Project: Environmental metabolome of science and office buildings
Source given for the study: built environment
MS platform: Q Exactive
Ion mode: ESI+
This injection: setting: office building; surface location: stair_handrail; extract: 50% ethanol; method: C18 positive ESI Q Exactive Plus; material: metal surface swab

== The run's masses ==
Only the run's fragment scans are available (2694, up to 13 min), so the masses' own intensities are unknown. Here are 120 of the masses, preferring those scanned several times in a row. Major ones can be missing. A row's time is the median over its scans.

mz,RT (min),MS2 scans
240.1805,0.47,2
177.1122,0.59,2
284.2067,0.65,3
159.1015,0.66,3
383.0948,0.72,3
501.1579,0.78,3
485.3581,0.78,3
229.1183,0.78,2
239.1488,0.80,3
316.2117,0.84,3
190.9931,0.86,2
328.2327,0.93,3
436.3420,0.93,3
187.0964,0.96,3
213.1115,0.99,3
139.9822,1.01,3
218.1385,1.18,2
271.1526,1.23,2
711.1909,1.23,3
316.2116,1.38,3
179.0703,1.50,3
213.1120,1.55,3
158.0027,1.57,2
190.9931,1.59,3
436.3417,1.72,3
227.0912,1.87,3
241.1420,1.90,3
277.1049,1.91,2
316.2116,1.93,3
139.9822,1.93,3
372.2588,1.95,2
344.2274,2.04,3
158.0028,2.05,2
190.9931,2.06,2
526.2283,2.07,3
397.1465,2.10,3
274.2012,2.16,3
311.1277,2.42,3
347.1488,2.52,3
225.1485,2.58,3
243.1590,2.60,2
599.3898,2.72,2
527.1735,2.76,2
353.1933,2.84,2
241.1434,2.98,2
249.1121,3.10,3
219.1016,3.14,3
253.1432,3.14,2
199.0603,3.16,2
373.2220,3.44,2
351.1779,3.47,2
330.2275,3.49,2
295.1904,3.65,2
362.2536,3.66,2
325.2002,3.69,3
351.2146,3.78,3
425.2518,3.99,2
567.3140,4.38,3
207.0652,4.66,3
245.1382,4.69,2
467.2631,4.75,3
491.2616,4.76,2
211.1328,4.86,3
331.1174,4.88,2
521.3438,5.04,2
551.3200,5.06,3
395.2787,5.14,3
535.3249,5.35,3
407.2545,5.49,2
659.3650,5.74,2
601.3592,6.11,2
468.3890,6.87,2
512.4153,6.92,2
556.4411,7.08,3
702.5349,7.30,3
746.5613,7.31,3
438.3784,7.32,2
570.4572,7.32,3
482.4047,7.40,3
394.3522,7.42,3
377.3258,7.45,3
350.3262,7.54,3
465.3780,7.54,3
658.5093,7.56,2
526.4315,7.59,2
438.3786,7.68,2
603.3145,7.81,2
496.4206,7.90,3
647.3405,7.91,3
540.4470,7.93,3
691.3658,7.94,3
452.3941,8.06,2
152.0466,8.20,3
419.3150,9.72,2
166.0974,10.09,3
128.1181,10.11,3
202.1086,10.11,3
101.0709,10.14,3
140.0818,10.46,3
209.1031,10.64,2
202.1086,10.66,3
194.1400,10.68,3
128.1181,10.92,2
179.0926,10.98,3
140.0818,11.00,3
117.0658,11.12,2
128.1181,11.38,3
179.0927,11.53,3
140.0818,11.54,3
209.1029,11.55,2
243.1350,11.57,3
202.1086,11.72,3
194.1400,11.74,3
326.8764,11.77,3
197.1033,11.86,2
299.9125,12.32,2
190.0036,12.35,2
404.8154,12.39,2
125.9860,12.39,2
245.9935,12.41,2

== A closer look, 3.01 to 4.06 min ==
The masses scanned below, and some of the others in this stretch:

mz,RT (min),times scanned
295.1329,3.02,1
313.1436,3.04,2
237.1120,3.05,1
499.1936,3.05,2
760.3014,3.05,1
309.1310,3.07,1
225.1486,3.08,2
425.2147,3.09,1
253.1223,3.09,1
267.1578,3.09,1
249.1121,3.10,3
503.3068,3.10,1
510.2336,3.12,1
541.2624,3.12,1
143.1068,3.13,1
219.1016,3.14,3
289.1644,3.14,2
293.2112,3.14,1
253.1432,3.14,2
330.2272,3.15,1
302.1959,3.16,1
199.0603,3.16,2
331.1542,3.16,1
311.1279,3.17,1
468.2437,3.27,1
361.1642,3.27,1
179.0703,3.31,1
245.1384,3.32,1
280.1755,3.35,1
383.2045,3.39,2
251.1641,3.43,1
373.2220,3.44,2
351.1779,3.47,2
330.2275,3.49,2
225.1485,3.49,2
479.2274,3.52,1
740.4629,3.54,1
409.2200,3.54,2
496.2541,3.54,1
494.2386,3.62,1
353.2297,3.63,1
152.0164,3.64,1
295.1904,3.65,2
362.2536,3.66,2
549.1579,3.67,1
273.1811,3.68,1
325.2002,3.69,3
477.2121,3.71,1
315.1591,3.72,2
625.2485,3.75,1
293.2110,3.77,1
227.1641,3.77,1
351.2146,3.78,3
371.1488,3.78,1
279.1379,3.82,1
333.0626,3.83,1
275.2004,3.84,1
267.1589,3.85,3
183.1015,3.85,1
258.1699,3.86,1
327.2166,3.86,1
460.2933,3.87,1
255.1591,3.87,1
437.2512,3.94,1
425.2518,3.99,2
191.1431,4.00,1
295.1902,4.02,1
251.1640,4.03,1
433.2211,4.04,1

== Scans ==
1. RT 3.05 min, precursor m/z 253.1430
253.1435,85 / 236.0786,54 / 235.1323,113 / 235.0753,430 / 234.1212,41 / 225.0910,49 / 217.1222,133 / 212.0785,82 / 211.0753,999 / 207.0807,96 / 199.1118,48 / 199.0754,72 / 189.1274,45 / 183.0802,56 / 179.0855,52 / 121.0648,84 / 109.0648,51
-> Composition C14H21O4+; not identified further. This scan alone may not settle the call. Some main peaks are unassigned, so the spectrum may be mixed.

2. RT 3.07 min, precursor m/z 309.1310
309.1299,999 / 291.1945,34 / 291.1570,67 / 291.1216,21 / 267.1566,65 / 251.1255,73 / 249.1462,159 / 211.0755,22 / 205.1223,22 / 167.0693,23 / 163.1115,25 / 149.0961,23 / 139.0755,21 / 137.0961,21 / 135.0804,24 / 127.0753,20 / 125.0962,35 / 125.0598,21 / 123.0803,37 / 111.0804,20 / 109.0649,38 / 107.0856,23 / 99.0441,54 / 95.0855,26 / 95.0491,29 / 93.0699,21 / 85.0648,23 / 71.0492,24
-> C14H22NaO6+; most likely C14H22O6 as [M+Na]+. No structure assigned. Confidence 0.74.
Fragment ions:
- 309.1299: precursor
- 251.1255: C12H20NaO4+ (C2H2O2 lost)
- 205.1223: C13H17O2+
- 167.0693: C9H11O3+ (C5H11NaO3 lost)
- 163.1115: C11H15O+ (C3H7NaO5 lost)
- 149.0961: C10H13O+ (C4H9NaO5 lost)
- 139.0755: C8H11O2+ (C6H11NaO4 lost)
- 137.0961: C9H13O+ (C5H9NaO5 lost)
- 135.0804: C9H11O+ (C5H11NaO5 lost)
- 127.0753: C7H11O2+ (C7H11NaO4 lost)
- 125.0962: C8H13O+ (C6H9NaO5 lost)
- 125.0598: C7H9O2+ (C7H13NaO4 lost)
- 123.0803: C8H11O+ (C6H11NaO5 lost)
- 111.0804: C7H11O+ (C7H11NaO5 lost)
- 109.0649: C7H9O+
- 107.0856: C8H11+
- 99.0441: C5H7O2+
- 95.0855: C7H11+
- 95.0491: C6H7O+
- 93.0699: C7H9+
- 85.0648: C5H9O+
- 71.0492: C4H7O+

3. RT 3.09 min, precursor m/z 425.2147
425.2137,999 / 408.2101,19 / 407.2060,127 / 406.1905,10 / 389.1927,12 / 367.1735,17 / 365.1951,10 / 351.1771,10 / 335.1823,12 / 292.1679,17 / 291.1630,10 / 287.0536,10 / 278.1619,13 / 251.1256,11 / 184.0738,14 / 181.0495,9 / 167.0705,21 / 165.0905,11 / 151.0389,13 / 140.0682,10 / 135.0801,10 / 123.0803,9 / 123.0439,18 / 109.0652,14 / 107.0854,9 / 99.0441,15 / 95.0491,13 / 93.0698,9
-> Tentative composition C20H34NaO8+.

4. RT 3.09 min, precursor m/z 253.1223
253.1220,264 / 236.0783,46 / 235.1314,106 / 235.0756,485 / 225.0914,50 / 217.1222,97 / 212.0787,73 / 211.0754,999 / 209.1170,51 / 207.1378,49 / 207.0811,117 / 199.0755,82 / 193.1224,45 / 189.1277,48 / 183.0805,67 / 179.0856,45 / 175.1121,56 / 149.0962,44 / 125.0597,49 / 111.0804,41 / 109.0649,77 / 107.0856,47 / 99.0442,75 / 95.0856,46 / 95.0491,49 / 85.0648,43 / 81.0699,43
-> Tentative composition C17H17O2+. Confidence 0.61.
Fragment ions:
- 253.1220: precursor
- 225.0914: C15H13O2+ (C2H4 lost)
- 211.0754: C14H11O2+ (C3H6 lost)
- 207.0811: C15H11O+ (C2H6O lost)
- 199.0755: C13H11O2+ (C4H6 lost)
- 183.0805: C13H11O+ (C4H6O lost)
- 179.0856: C14H11+ (C3H6O2 lost)
- 149.0962: C10H13O+ (C7H4O lost)
- 125.0597: C7H9O2+ (C10H8 lost)
- 111.0804: C7H11O+ (C10H6O lost)
- 109.0649: C7H9O+ (C10H8O lost)
- 107.0856: C8H11+ (C9H6O2 lost)
- 99.0442: C5H7O2+ (C12H10 lost)
- 95.0856: C7H11+ (C10H6O2 lost)
- 95.0491: C6H7O+ (C11H10O lost)
- 85.0648: C5H9O+ (C12H8O lost)
- 81.0699: C6H9+ (C11H8O2 lost)

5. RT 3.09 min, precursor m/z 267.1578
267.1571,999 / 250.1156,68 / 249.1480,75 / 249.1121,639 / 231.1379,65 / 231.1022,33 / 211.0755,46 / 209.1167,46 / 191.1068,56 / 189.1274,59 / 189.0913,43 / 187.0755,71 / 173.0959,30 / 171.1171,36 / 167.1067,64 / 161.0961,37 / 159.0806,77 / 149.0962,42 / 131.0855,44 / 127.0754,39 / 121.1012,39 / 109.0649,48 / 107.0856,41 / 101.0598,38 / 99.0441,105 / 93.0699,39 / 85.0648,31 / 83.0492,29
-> Losses from the precursor: H2O to 249.1480, 2 H2O to 231.1379. Fragments with one fitting formula: 149.0962 C10H13O+, 131.0855 C10H11+, 127.0754 C7H11O2+, 121.1012 C9H13+, 109.0649 C7H9O+, 107.0856 C8H11+, 101.0598 C5H9O2+, 99.0441 C5H7O2+, 93.0699 C7H9+.

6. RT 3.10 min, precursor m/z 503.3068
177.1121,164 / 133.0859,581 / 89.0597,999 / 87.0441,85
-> [M+H]+ of undecaethylene glycol (C22H46O12); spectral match. OCCOCCOCCOCCOCCOCCOCCOCCOCCOCCOCCO.
Fragment ions:
- 177.1121: C8H17O4+ (*CCOCCOCCOCCO)
- 133.0859: C6H13O3+ (*CCOCCOCCO)
- 89.0597: C4H9O2+ (*CCOCCO)
- 87.0441: C4H7O2+

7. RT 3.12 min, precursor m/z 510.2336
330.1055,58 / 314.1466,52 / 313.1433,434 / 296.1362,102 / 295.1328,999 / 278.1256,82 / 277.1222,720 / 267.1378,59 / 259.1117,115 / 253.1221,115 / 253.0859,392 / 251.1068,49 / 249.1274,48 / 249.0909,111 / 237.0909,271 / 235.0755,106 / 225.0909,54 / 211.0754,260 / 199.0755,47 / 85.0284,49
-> C25H36NO10+; most likely C25H32O10 as [M+NH4]+. No structure assigned. Confidence 1.00.
Fragment ions:
- 313.1433: C19H21O4+ (C6H15NO6 lost)
- 277.1222: C19H17O2+
- 267.1378: C18H19O2+
- 259.1117: C19H15O+
- 253.1221: C17H17O2+
- 253.0859: C16H13O3+
- 251.1068: C17H15O2+
- 249.1274: C18H17O+
- 249.0909: C17H13O2+
- 237.0909: C16H13O2+
- 235.0755: C16H11O2+
- 225.0909: C15H13O2+
- 211.0754: C14H11O2+
- 199.0755: C13H11O2+
- 85.0284: C4H5O2+

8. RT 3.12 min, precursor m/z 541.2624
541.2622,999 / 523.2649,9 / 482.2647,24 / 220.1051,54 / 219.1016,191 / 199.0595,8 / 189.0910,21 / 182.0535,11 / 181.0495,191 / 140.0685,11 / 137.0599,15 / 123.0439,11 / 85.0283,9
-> Appears at about the same time as scan 6, and together they fit one molecule, C22H46O12, as [M+H]+ there and [M+K]+ here. Going by this scan only: Fragments with one fitting formula: 137.0599 C8H9O2+, 123.0439 C7H7O2+.

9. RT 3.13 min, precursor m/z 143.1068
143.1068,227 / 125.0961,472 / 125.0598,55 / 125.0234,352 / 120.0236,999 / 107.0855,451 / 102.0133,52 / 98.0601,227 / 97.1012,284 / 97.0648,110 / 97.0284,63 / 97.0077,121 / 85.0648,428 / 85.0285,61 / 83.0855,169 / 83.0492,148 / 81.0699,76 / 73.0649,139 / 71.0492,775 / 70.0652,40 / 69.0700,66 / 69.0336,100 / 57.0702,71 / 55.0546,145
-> Composition C8H15O2+; not identified further. Confidence 1.00.
Fragment ions:
- 143.1068: precursor
- 125.0961: C8H13O+ (H2O lost)
- 107.0855: C8H11+ (2 H2O lost)
- 97.1012: C7H13+ (CH2O2 lost)
- 97.0648: C6H9O+ (C2H6O lost)
- 85.0648: C5H9O+ (C3H6O lost)
- 85.0285: C4H5O2+ (C4H10 lost)
- 83.0855: C6H11+ (C2H4O2 lost)
- 83.0492: C5H7O+ (C3H8O lost)
- 81.0699: C6H9+ (C2H6O2 lost)
- 73.0649: C4H9O+ (C4H6O lost)
- 71.0492: C4H7O+ (C4H8O lost)
- 69.0700: C5H9+ (C3H6O2 lost)
- 69.0336: C4H5O+ (C4H10O lost)
- 57.0702: C4H9+ (C4H6O2 lost)
- 55.0546: C4H7+ (C4H8O2 lost)

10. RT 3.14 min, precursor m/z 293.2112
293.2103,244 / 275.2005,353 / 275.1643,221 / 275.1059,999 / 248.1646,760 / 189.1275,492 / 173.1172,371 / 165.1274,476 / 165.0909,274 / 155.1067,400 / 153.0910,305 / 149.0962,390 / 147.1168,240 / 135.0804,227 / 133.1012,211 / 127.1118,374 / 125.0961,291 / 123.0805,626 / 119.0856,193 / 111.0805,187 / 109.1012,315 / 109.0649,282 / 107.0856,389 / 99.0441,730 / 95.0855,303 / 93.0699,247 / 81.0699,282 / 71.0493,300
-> Composition C18H29O3+; not identified further. Confidence 1.00.
Fragment ions:
- 293.2103: precursor
- 275.2005: C18H27O2+ (H2O lost)
- 189.1275: C13H17O+ (C5H12O2 lost)
- 173.1172: C9H17O3+ (C9H12 lost)
- 165.1274: C11H17O+ (C7H12O2 lost)
- 165.0909: C10H13O2+ (C8H16O lost)
- 155.1067: C9H15O2+ (C9H14O lost)
- 153.0910: C9H13O2+ (C9H16O lost)
- 149.0962: C10H13O+ (C8H16O2 lost)
- 147.1168: C11H15+ (C7H14O3 lost)
- 135.0804: C9H11O+ (C9H18O2 lost)
- 133.1012: C10H13+ (C8H16O3 lost)
- 127.1118: C8H15O+ (C10H14O2 lost)
- 125.0961: C8H13O+ (C10H16O2 lost)
- 123.0805: C8H11O+ (C10H18O2 lost)
- 119.0856: C9H11+ (C9H18O3 lost)
- 111.0805: C7H11O+ (C11H18O2 lost)
- 109.1012: C8H13+ (C10H16O3 lost)
- 109.0649: C7H9O+ (C11H20O2 lost)
- 107.0856: C8H11+ (C10H18O3 lost)
- 99.0441: C5H7O2+ (C13H22O lost)
- 95.0855: C7H11+ (C11H18O3 lost)
- 93.0699: C7H9+
- 81.0699: C6H9+
- 71.0493: C4H7O+

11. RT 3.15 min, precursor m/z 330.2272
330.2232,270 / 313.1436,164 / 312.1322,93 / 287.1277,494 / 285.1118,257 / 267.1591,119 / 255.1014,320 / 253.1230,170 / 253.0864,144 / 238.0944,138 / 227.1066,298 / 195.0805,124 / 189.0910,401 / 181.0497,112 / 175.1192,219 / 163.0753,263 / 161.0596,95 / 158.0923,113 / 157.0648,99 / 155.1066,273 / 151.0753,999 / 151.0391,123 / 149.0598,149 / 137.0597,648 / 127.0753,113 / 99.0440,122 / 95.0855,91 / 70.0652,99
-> Tentative composition C17H32NO5+. Confidence 0.67.
Fragment ions:
- 267.1591: C15H23O4+
- 181.0497: C9H9O4+
- 163.0753: C10H11O2+
- 161.0596: C10H9O2+
- 157.0648: C11H9O+
- 155.1066: C9H15O2+ (C8H17NO3 lost)
- 151.0753: C9H11O2+
- 151.0391: C8H7O3+
- 149.0598: C9H9O2+
- 137.0597: C8H9O2+
- 127.0753: C7H11O2+
- 99.0440: C5H7O2+
- 95.0855: C7H11+

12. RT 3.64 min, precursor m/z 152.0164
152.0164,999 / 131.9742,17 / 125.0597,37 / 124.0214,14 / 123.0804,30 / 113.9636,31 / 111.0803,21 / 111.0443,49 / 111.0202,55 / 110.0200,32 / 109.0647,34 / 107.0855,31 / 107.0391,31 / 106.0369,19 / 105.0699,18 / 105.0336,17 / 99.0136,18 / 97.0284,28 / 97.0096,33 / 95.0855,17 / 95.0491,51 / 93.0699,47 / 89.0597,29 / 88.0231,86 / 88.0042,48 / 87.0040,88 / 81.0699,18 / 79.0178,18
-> Tentative composition C7H6NOS+.

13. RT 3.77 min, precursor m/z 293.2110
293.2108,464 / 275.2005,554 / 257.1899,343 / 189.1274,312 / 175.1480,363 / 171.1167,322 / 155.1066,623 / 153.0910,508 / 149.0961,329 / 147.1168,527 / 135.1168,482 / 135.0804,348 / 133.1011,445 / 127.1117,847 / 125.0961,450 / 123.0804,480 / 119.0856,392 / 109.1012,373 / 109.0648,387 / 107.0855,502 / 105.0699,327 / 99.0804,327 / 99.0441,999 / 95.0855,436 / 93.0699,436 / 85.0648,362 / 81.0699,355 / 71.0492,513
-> Composition C18H29O3+; not identified further. Confidence 1.00.
Fragment ions:
- 293.2108: precursor
- 275.2005: C18H27O2+ (H2O lost)
- 257.1899: C18H25O+ (2 H2O lost)
- 189.1274: C13H17O+ (C5H12O2 lost)
- 175.1480: C13H19+ (C5H10O3 lost)
- 155.1066: C9H15O2+ (C9H14O lost)
- 153.0910: C9H13O2+ (C9H16O lost)
- 149.0961: C10H13O+ (C8H16O2 lost)
- 147.1168: C11H15+ (C7H14O3 lost)
- 135.1168: C10H15+ (C8H14O3 lost)
- 135.0804: C9H11O+ (C9H18O2 lost)
- 133.1011: C10H13+ (C8H16O3 lost)
- 127.1117: C8H15O+ (C10H14O2 lost)
- 125.0961: C8H13O+ (C10H16O2 lost)
- 123.0804: C8H11O+ (C10H18O2 lost)
- 119.0856: C9H11+ (C9H18O3 lost)
- 109.1012: C8H13+ (C10H16O3 lost)
- 109.0648: C7H9O+ (C11H20O2 lost)
- 107.0855: C8H11+ (C10H18O3 lost)
- 105.0699: C8H9+ (C10H20O3 lost)
- 99.0804: C6H11O+ (C12H18O2 lost)
- 99.0441: C5H7O2+ (C13H22O lost)
- 95.0855: C7H11+ (C11H18O3 lost)
- 93.0699: C7H9+
- 85.0648: C5H9O+
- 81.0699: C6H9+
- 71.0492: C4H7O+

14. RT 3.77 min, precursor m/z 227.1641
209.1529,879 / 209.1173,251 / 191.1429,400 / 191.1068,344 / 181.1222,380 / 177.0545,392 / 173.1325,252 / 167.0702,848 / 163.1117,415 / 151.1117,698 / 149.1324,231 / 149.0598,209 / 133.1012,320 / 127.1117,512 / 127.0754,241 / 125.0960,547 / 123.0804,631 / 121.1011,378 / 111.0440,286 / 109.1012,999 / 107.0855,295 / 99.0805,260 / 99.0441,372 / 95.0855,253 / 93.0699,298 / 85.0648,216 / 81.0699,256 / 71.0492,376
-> C13H23O3+; most likely C13H22O3 as [M+H]+. No structure assigned. Confidence 0.96.
Fragment ions:
- 209.1529: C13H21O2+ (H2O lost)
- 191.1429: C13H19O+ (2 H2O lost)
- 181.1222: C11H17O2+ (C2H6O lost)
- 173.1325: C13H17+ (3 H2O lost)
- 163.1117: C11H15O+
- 151.1117: C10H15O+ (C3H8O2 lost)
- 149.1324: C11H17+ (C2H6O3 lost)
- 133.1012: C10H13+
- 127.1117: C8H15O+ (C5H8O2 lost)
- 127.0754: C7H11O2+ (C6H12O lost)
- 125.0960: C8H13O+ (C5H10O2 lost)
- 123.0804: C8H11O+ (C5H12O2 lost)
- 121.1011: C9H13+ (C4H10O3 lost)
- 111.0440: C6H7O2+ (C7H16O lost)
- 109.1012: C8H13+ (C5H10O3 lost)
- 107.0855: C8H11+ (C5H12O3 lost)
- 99.0805: C6H11O+ (C7H12O2 lost)
- 99.0441: C5H7O2+ (C8H16O lost)
- 95.0855: C7H11+ (C6H12O3 lost)
- 93.0699: C7H9+ (C6H14O3 lost)
- 85.0648: C5H9O+ (C8H14O2 lost)
- 81.0699: C6H9+ (C7H14O3 lost)
- 71.0492: C4H7O+ (C9H16O2 lost)

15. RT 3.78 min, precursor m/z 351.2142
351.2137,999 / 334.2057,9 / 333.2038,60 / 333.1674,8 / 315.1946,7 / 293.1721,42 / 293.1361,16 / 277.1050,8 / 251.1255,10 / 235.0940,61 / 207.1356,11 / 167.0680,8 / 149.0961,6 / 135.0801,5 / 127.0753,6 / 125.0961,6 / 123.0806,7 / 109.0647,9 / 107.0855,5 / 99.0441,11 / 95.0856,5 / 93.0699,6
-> C18H32NaO5+; most likely C18H32O5 as [M+Na]+. No structure assigned. Confidence 0.96.
Fragment ions:
- 351.2137: precursor
- 333.2038: C18H30NaO4+ (H2O lost)
- 293.1721: C15H26NaO4+ (C3H6O lost)
- 293.1361: C14H22NaO5+ (C4H10 lost)
- 251.1255: C12H20NaO4+ (C6H12O lost)
- 235.0940: C11H16NaO4+ (C7H16O lost)
- 207.1356: C11H20NaO2+ (C7H12O3 lost)
- 167.0680: C7H12NaO3+ (C11H20O2 lost)
- 149.0961: C10H13O+
- 135.0801: C9H11O+
- 127.0753: C7H11O2+
- 125.0961: C8H13O+
- 123.0806: C8H11O+
- 109.0647: C7H9O+
- 107.0855: C8H11+
- 99.0441: C5H7O2+
- 95.0856: C7H11+
- 93.0699: C7H9+

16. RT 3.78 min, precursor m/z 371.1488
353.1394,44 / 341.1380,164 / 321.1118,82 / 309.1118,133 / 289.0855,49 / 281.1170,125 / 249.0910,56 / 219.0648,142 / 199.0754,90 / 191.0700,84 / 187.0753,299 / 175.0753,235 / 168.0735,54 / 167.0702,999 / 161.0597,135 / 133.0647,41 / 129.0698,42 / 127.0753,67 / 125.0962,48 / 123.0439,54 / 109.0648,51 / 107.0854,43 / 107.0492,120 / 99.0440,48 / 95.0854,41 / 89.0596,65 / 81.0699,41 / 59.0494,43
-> Tentative composition C21H23O6+. Confidence 0.88.
Fragment ions:
- 353.1394: C21H21O5+ (H2O lost)
- 341.1380: C20H21O5+ (CH2O lost)
- 321.1118: C20H17O4+
- 309.1118: C19H17O4+ (C2H6O2 lost)
- 289.0855: C19H13O3+
- 281.1170: C18H17O3+ (C3H6O3 lost)
- 249.0910: C17H13O2+ (C4H10O4 lost)
- 219.0648: C12H11O4+ (C9H12O2 lost)
- 199.0754: C13H11O2+ (C8H12O4 lost)
- 191.0700: C11H11O3+ (C10H12O3 lost)
- 187.0753: C12H11O2+ (C9H12O4 lost)
- 175.0753: C11H11O2+ (C10H12O4 lost)
- 167.0702: C9H11O3+
- 161.0597: C10H9O2+
- 133.0647: C9H9O+
- 129.0698: C10H9+
- 127.0753: C7H11O2+
- 125.0962: C8H13O+
- 123.0439: C7H7O2+
- 109.0648: C7H9O+
- 107.0854: C8H11+
- 107.0492: C7H7O+
- 99.0440: C5H7O2+
- 95.0854: C7H11+
- 81.0699: C6H9+
- 59.0494: C3H7O+

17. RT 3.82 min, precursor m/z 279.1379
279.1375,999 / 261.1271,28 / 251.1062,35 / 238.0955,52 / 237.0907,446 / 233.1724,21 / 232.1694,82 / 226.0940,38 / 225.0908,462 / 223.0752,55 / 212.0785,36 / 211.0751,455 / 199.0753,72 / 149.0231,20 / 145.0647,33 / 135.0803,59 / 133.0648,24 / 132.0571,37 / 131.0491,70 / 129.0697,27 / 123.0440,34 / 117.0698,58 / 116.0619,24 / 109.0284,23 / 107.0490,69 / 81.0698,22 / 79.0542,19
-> Composition C19H19O2+; not identified further. Confidence 0.96.
Fragment ions:
- 279.1375: precursor
- 261.1271: C19H17O+ (H2O lost)
- 251.1062: C17H15O2+ (C2H4 lost)
- 237.0907: C16H13O2+ (C3H6 lost)
- 225.0908: C15H13O2+ (C4H6 lost)
- 223.0752: C15H11O2+ (C4H8 lost)
- 211.0751: C14H11O2+ (C5H8 lost)
- 199.0753: C13H11O2+ (C6H8 lost)
- 145.0647: C10H9O+ (C9H10O lost)
- 135.0803: C9H11O+ (C10H8O lost)
- 133.0648: C9H9O+ (C10H10O lost)
- 131.0491: C9H7O+ (C10H12O lost)
- 129.0697: C10H9+ (C9H10O2 lost)
- 123.0440: C7H7O2+ (C12H12 lost)
- 117.0698: C9H9+ (C10H10O2 lost)
- 109.0284: C6H5O2+ (C13H14 lost)
- 107.0490: C7H7O+ (C12H12O lost)
- 81.0698: C6H9+ (C13H10O2 lost)
- 79.0542: C6H7+

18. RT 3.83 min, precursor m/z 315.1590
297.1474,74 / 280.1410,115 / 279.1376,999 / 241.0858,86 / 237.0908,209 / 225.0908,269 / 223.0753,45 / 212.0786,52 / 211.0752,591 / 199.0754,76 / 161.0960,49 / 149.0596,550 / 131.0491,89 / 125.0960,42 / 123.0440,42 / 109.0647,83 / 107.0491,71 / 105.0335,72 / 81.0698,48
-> Composition C19H23O4+; not identified further. Confidence 1.00.
Fragment ions:
- 297.1474: C19H21O3+ (H2O lost)
- 279.1376: C19H19O2+ (2 H2O lost)
- 241.0858: C15H13O3+ (C4H10O lost)
- 237.0908: C16H13O2+
- 225.0908: C15H13O2+ (C4H10O2 lost)
- 211.0752: C14H11O2+ (C5H12O2 lost)
- 199.0754: C13H11O2+ (C6H12O2 lost)
- 161.0960: C11H13O+ (C8H10O3 lost)
- 149.0596: C9H9O2+ (C10H14O2 lost)
- 131.0491: C9H7O+ (C10H16O3 lost)
- 125.0960: C8H13O+ (C11H10O3 lost)
- 123.0440: C7H7O2+ (C12H16O2 lost)
- 109.0647: C7H9O+
- 107.0491: C7H7O+
- 105.0335: C7H5O+
- 81.0698: C6H9+

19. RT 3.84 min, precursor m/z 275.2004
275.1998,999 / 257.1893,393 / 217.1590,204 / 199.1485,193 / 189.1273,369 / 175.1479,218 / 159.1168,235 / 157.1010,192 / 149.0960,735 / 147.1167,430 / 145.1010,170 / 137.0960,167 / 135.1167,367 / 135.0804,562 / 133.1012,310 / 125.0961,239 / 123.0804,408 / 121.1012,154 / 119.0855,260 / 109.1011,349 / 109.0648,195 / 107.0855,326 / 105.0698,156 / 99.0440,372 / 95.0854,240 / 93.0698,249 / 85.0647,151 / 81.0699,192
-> Composition C18H27O2+; not identified further. Confidence 1.00.
Fragment ions:
- 275.1998: precursor
- 257.1893: C18H25O+ (H2O lost)
- 217.1590: C15H21O+ (C3H6O lost)
- 199.1485: C15H19+ (C3H8O2 lost)
- 189.1273: C13H17O+ (C5H10O lost)
- 175.1479: C13H19+ (C5H8O2 lost)
- 159.1168: C12H15+ (C6H12O2 lost)
- 157.1010: C12H13+ (C6H14O2 lost)
- 149.0960: C10H13O+ (C8H14O lost)
- 147.1167: C11H15+ (C7H12O2 lost)
- 145.1010: C11H13+ (C7H14O2 lost)
- 137.0960: C9H13O+ (C9H14O lost)
- 135.1167: C10H15+ (C8H12O2 lost)
- 135.0804: C9H11O+ (C9H16O lost)
- 133.1012: C10H13+ (C8H14O2 lost)
- 125.0961: C8H13O+ (C10H14O lost)
- 123.0804: C8H11O+ (C10H16O lost)
- 121.1012: C9H13+ (C9H14O2 lost)
- 119.0855: C9H11+ (C9H16O2 lost)
- 109.1011: C8H13+ (C10H14O2 lost)
- 109.0648: C7H9O+ (C11H18O lost)
- 107.0855: C8H11+ (C10H16O2 lost)
- 105.0698: C8H9+ (C10H18O2 lost)
- 99.0440: C5H7O2+ (C13H20 lost)
- 95.0854: C7H11+ (C11H16O2 lost)
- 93.0698: C7H9+ (C11H18O2 lost)
- 85.0647: C5H9O+ (C13H18O lost)
- 81.0699: C6H9+ (C12H18O2 lost)

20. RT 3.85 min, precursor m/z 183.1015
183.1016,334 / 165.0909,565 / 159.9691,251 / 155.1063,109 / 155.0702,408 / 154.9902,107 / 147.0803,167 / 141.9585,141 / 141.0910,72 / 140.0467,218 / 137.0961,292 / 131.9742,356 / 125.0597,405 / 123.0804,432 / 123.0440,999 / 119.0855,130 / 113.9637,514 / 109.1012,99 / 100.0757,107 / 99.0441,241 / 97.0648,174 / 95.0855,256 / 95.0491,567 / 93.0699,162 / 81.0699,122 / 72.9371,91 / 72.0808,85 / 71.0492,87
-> Composition C10H15O3+; not identified further. Confidence 1.00.
Fragment ions:
- 183.1016: precursor
- 165.0909: C10H13O2+ (H2O lost)
- 155.1063: C9H15O2+ (CO lost)
- 155.0702: C8H11O3+ (C2H4 lost)
- 147.0803: C10H11O+ (2 H2O lost)
- 141.0910: C8H13O2+ (C2H2O lost)
- 140.0467: C7H8O3+•
- 137.0961: C9H13O+ (CH2O2 lost)
- 125.0597: C7H9O2+ (C3H6O lost)
- 123.0804: C8H11O+ (C2H4O2 lost)
- 123.0440: C7H7O2+ (C3H8O lost)
- 119.0855: C9H11+ (CH2O2 + H2O lost)
- 109.1012: C8H13+ (C2H2O3 lost)
- 99.0441: C5H7O2+ (C5H8O lost)
- 97.0648: C6H9O+ (C4H6O2 lost)
- 95.0855: C7H11+ (C3H4O3 lost)
- 95.0491: C6H7O+ (C4H8O2 lost)
- 93.0699: C7H9+ (C3H6O3 lost)
- 81.0699: C6H9+ (C4H6O3 lost)
- 71.0492: C4H7O+ (C6H8O2 lost)

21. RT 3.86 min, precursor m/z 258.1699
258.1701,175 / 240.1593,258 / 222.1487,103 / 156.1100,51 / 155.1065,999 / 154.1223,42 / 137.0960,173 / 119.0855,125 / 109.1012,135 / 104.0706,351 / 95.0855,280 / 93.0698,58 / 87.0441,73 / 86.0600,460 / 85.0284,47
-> C13H24NO4+; most likely C13H23NO4 as [M+H]+. No structure assigned. Confidence 0.89.
Fragment ions:
- 258.1701: precursor
- 240.1593: C13H22NO3+ (H2O lost)
- 222.1487: C13H20NO2+ (2 H2O lost)
- 155.1065: C9H15O2+ (C4H9NO2 lost)
- 154.1223: C9H16NO+ (C4H8O3 lost)
- 137.0960: C9H13O+ (C4H11NO3 lost)
- 119.0855: C9H11+
- 109.1012: C8H13+ (C5H11NO4 lost)
- 104.0706: C4H10NO2+ (C9H14O2 lost)
- 95.0855: C7H11+ (C6H13NO4 lost)
- 93.0698: C7H9+ (C6H15NO4 lost)
- 87.0441: C4H7O2+ (C9H17NO2 lost)
- 86.0600: C4H8NO+ (C9H16O3 lost)
- 85.0284: C4H5O2+ (C9H19NO2 lost)

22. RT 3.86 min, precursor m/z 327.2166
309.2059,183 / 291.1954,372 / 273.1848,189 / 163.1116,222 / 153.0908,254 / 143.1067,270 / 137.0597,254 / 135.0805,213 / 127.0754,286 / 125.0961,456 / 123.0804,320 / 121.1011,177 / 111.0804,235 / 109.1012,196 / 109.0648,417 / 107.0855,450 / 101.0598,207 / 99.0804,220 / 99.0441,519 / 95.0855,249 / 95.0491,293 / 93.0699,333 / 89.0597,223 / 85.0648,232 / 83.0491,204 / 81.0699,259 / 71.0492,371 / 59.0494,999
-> Composition C18H31O5+; not identified further. Confidence 0.96.
Fragment ions:
- 309.2059: C18H29O4+ (H2O lost)
- 291.1954: C18H27O3+ (2 H2O lost)
- 273.1848: C18H25O2+ (3 H2O lost)
- 163.1116: C11H15O+ (C7H16O4 lost)
- 153.0908: C9H13O2+ (C9H18O3 lost)
- 143.1067: C8H15O2+ (C10H16O3 lost)
- 137.0597: C8H9O2+ (C10H22O3 lost)
- 135.0805: C9H11O+ (C9H20O4 lost)
- 127.0754: C7H11O2+
- 125.0961: C8H13O+
- 123.0804: C8H11O+
- 121.1011: C9H13+
- 111.0804: C7H11O+
- 109.1012: C8H13+
- 109.0648: C7H9O+
- 107.0855: C8H11+
- 101.0598: C5H9O2+
- 99.0804: C6H11O+
- 99.0441: C5H7O2+
- 95.0855: C7H11+
- 95.0491: C6H7O+
- 93.0699: C7H9+
- 85.0648: C5H9O+
- 83.0491: C5H7O+
- 81.0699: C6H9+
- 71.0492: C4H7O+
- 59.0494: C3H7O+

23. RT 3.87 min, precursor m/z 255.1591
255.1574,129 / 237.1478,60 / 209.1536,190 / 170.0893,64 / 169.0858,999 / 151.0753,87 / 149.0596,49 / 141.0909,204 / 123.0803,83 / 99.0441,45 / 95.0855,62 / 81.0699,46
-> Composition C14H23O4+; not identified further. Confidence 1.00.
Fragment ions:
- 255.1574: precursor
- 237.1478: C14H21O3+ (H2O lost)
- 209.1536: C13H21O2+ (CH2O2 lost)
- 169.0858: C9H13O3+ (C5H10O lost)
- 151.0753: C9H11O2+ (C5H12O2 lost)
- 141.0909: C8H13O2+ (C6H10O2 lost)
- 123.0803: C8H11O+ (C6H12O3 lost)
- 99.0441: C5H7O2+ (C9H16O2 lost)
- 95.0855: C7H11+ (C7H12O4 lost)
- 81.0699: C6H9+ (C8H14O4 lost)

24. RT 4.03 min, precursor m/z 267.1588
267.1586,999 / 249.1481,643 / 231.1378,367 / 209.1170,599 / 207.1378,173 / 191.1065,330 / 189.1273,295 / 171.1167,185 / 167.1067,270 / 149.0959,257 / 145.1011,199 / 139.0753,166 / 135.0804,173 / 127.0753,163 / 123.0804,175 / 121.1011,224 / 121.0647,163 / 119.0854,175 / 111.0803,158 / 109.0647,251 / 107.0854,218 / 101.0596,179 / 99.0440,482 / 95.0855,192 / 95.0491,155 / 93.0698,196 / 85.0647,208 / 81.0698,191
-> Composition C15H23O4+; not identified further. Confidence 1.00.
Fragment ions:
- 267.1586: precursor
- 249.1481: C15H21O3+ (H2O lost)
- 231.1378: C15H19O2+ (2 H2O lost)
- 209.1170: C12H17O3+ (C3H6O lost)
- 207.1378: C13H19O2+ (C2H4O2 lost)
- 191.1065: C12H15O2+ (C3H8O2 lost)
- 189.1273: C13H17O+ (C2H6O3 lost)
- 171.1167: C13H15+
- 167.1067: C10H15O2+ (C5H8O2 lost)
- 149.0959: C10H13O+ (C5H10O3 lost)
- 145.1011: C11H13+ (C4H10O4 lost)
- 139.0753: C8H11O2+ (C7H12O2 lost)
- 135.0804: C9H11O+ (C6H12O3 lost)
- 127.0753: C7H11O2+ (C8H12O2 lost)
- 123.0804: C8H11O+ (C7H12O3 lost)
- 121.1011: C9H13+ (C6H10O4 lost)
- 121.0647: C8H9O+ (C7H14O3 lost)
- 119.0854: C9H11+ (C6H12O4 lost)
- 111.0803: C7H11O+ (C8H12O3 lost)
- 109.0647: C7H9O+ (C8H14O3 lost)
- 107.0854: C8H11+ (C7H12O4 lost)
- 101.0596: C5H9O2+ (C10H14O2 lost)
- 99.0440: C5H7O2+ (C10H16O2 lost)
- 95.0855: C7H11+ (C8H12O4 lost)
- 95.0491: C6H7O+ (C9H16O3 lost)
- 93.0698: C7H9+ (C8H14O4 lost)
- 85.0647: C5H9O+ (C10H14O3 lost)
- 81.0698: C6H9+ (C9H14O4 lost)

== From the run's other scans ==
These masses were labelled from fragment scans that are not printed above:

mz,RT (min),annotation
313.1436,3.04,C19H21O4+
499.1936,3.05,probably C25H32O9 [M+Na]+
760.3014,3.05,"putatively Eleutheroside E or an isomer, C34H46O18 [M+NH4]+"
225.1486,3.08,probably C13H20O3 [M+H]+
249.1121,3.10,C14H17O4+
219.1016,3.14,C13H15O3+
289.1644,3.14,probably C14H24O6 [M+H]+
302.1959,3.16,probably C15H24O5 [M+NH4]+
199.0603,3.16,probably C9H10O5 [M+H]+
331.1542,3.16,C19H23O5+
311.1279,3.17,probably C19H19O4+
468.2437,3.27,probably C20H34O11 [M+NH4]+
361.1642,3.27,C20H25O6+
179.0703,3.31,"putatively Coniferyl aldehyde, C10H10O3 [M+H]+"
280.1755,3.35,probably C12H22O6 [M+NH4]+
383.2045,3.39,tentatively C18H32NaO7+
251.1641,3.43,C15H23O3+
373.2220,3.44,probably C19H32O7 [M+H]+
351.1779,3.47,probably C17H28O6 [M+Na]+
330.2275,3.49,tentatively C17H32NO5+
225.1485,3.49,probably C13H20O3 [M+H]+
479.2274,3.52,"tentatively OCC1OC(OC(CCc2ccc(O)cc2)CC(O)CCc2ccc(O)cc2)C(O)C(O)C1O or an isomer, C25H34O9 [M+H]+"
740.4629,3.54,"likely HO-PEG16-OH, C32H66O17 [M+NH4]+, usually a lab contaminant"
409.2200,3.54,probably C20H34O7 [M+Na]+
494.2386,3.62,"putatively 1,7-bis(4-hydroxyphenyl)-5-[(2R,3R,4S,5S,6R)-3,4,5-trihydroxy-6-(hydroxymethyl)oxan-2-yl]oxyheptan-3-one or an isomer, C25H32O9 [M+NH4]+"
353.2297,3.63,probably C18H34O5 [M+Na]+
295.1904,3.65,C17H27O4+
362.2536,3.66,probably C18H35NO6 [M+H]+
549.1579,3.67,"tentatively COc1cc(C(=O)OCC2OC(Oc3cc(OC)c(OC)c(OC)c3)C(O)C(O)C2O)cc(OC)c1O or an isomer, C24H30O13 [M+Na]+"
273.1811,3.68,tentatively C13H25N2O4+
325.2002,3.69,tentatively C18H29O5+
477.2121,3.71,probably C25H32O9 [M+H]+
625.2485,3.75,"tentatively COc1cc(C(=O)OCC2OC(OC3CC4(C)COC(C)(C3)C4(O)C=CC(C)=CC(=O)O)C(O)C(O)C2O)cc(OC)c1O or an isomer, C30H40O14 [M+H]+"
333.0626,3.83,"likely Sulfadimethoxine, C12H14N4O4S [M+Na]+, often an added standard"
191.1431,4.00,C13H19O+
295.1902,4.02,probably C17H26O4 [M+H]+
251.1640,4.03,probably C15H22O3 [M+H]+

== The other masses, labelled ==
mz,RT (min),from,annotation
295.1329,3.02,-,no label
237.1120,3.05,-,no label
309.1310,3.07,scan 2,probably C14H22O6 [M+Na]+
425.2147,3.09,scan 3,tentatively C20H34NaO8+
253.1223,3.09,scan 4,tentatively C17H17O2+
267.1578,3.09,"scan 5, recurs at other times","no label (perhaps background, or a peak's tail)"
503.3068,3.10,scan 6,"putatively undecaethylene glycol, C22H46O12 [M+H]+, usually a lab contaminant"
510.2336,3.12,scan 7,probably C25H32O10 [M+NH4]+
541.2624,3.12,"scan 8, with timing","probably [M+K]+ of the molecule that gives 503.3068 (putatively undecaethylene glycol), usually a lab contaminant"
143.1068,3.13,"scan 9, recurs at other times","C8H15O2+ (perhaps background, or a peak's tail)"
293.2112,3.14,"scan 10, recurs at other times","C18H29O3+ (perhaps background, or a peak's tail)"
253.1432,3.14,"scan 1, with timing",probably [M+H-2H2O]+ of the molecule that gives 289.1644 (C14H24O6)
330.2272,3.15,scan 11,tentatively C17H32NO5+
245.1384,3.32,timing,probably [M+H-H2O]+ of the molecule that gives 280.1755 (C12H22O6)
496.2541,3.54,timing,probably [M+NH4]+ of the molecule that gives 479.2274 (C25H34O9)
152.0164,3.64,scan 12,tentatively C7H6NOS+
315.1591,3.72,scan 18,C19H23O4+
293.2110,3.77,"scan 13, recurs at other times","C18H29O3+ (perhaps background, or a peak's tail)"
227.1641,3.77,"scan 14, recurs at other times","probably C13H22O3 [M+H]+ (perhaps background, or a peak's tail)"
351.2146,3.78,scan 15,probably C18H32O5 [M+Na]+
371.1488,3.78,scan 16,tentatively C21H23O6+
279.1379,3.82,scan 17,C19H19O2+
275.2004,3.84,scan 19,C18H27O2+
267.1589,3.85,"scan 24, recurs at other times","C15H23O4+ (perhaps background, or a peak's tail)"
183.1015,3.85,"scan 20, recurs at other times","C10H15O3+ (perhaps background, or a peak's tail)"
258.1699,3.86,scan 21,probably C13H23NO4 [M+H]+
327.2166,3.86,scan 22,C18H31O5+
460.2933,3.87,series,"probably a PEG-type polymer or detergent, one of a series with steps of C2H4O"
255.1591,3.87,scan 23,C14H23O4+
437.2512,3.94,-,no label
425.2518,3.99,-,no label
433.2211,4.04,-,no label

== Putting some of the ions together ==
- At 3.10 min, 2 masses probably come from one molecule, putatively undecaethylene glycol (C22H46O12), usually a lab contaminant: 503.3068 [M+H]+ and 541.2624 [M+K]+.
- At 3.14 min, 2 masses probably come from one molecule, C14H24O6: 289.1644 [M+H]+ and 253.1432 [M+H-2H2O]+.
- At 3.35 min, 2 masses probably come from one molecule, C12H22O6: 280.1755 [M+NH4]+ and 245.1384 [M+H-H2O]+.
- At 3.52 min, 2 masses probably come from one molecule, tentatively OCC1OC(OC(CCc2ccc(O)cc2)CC(O)CCc2ccc(O)cc2)C(O)C(O)C1O or an isomer (C25H34O9): 479.2274 [M+H]+ and 496.2541 [M+NH4]+.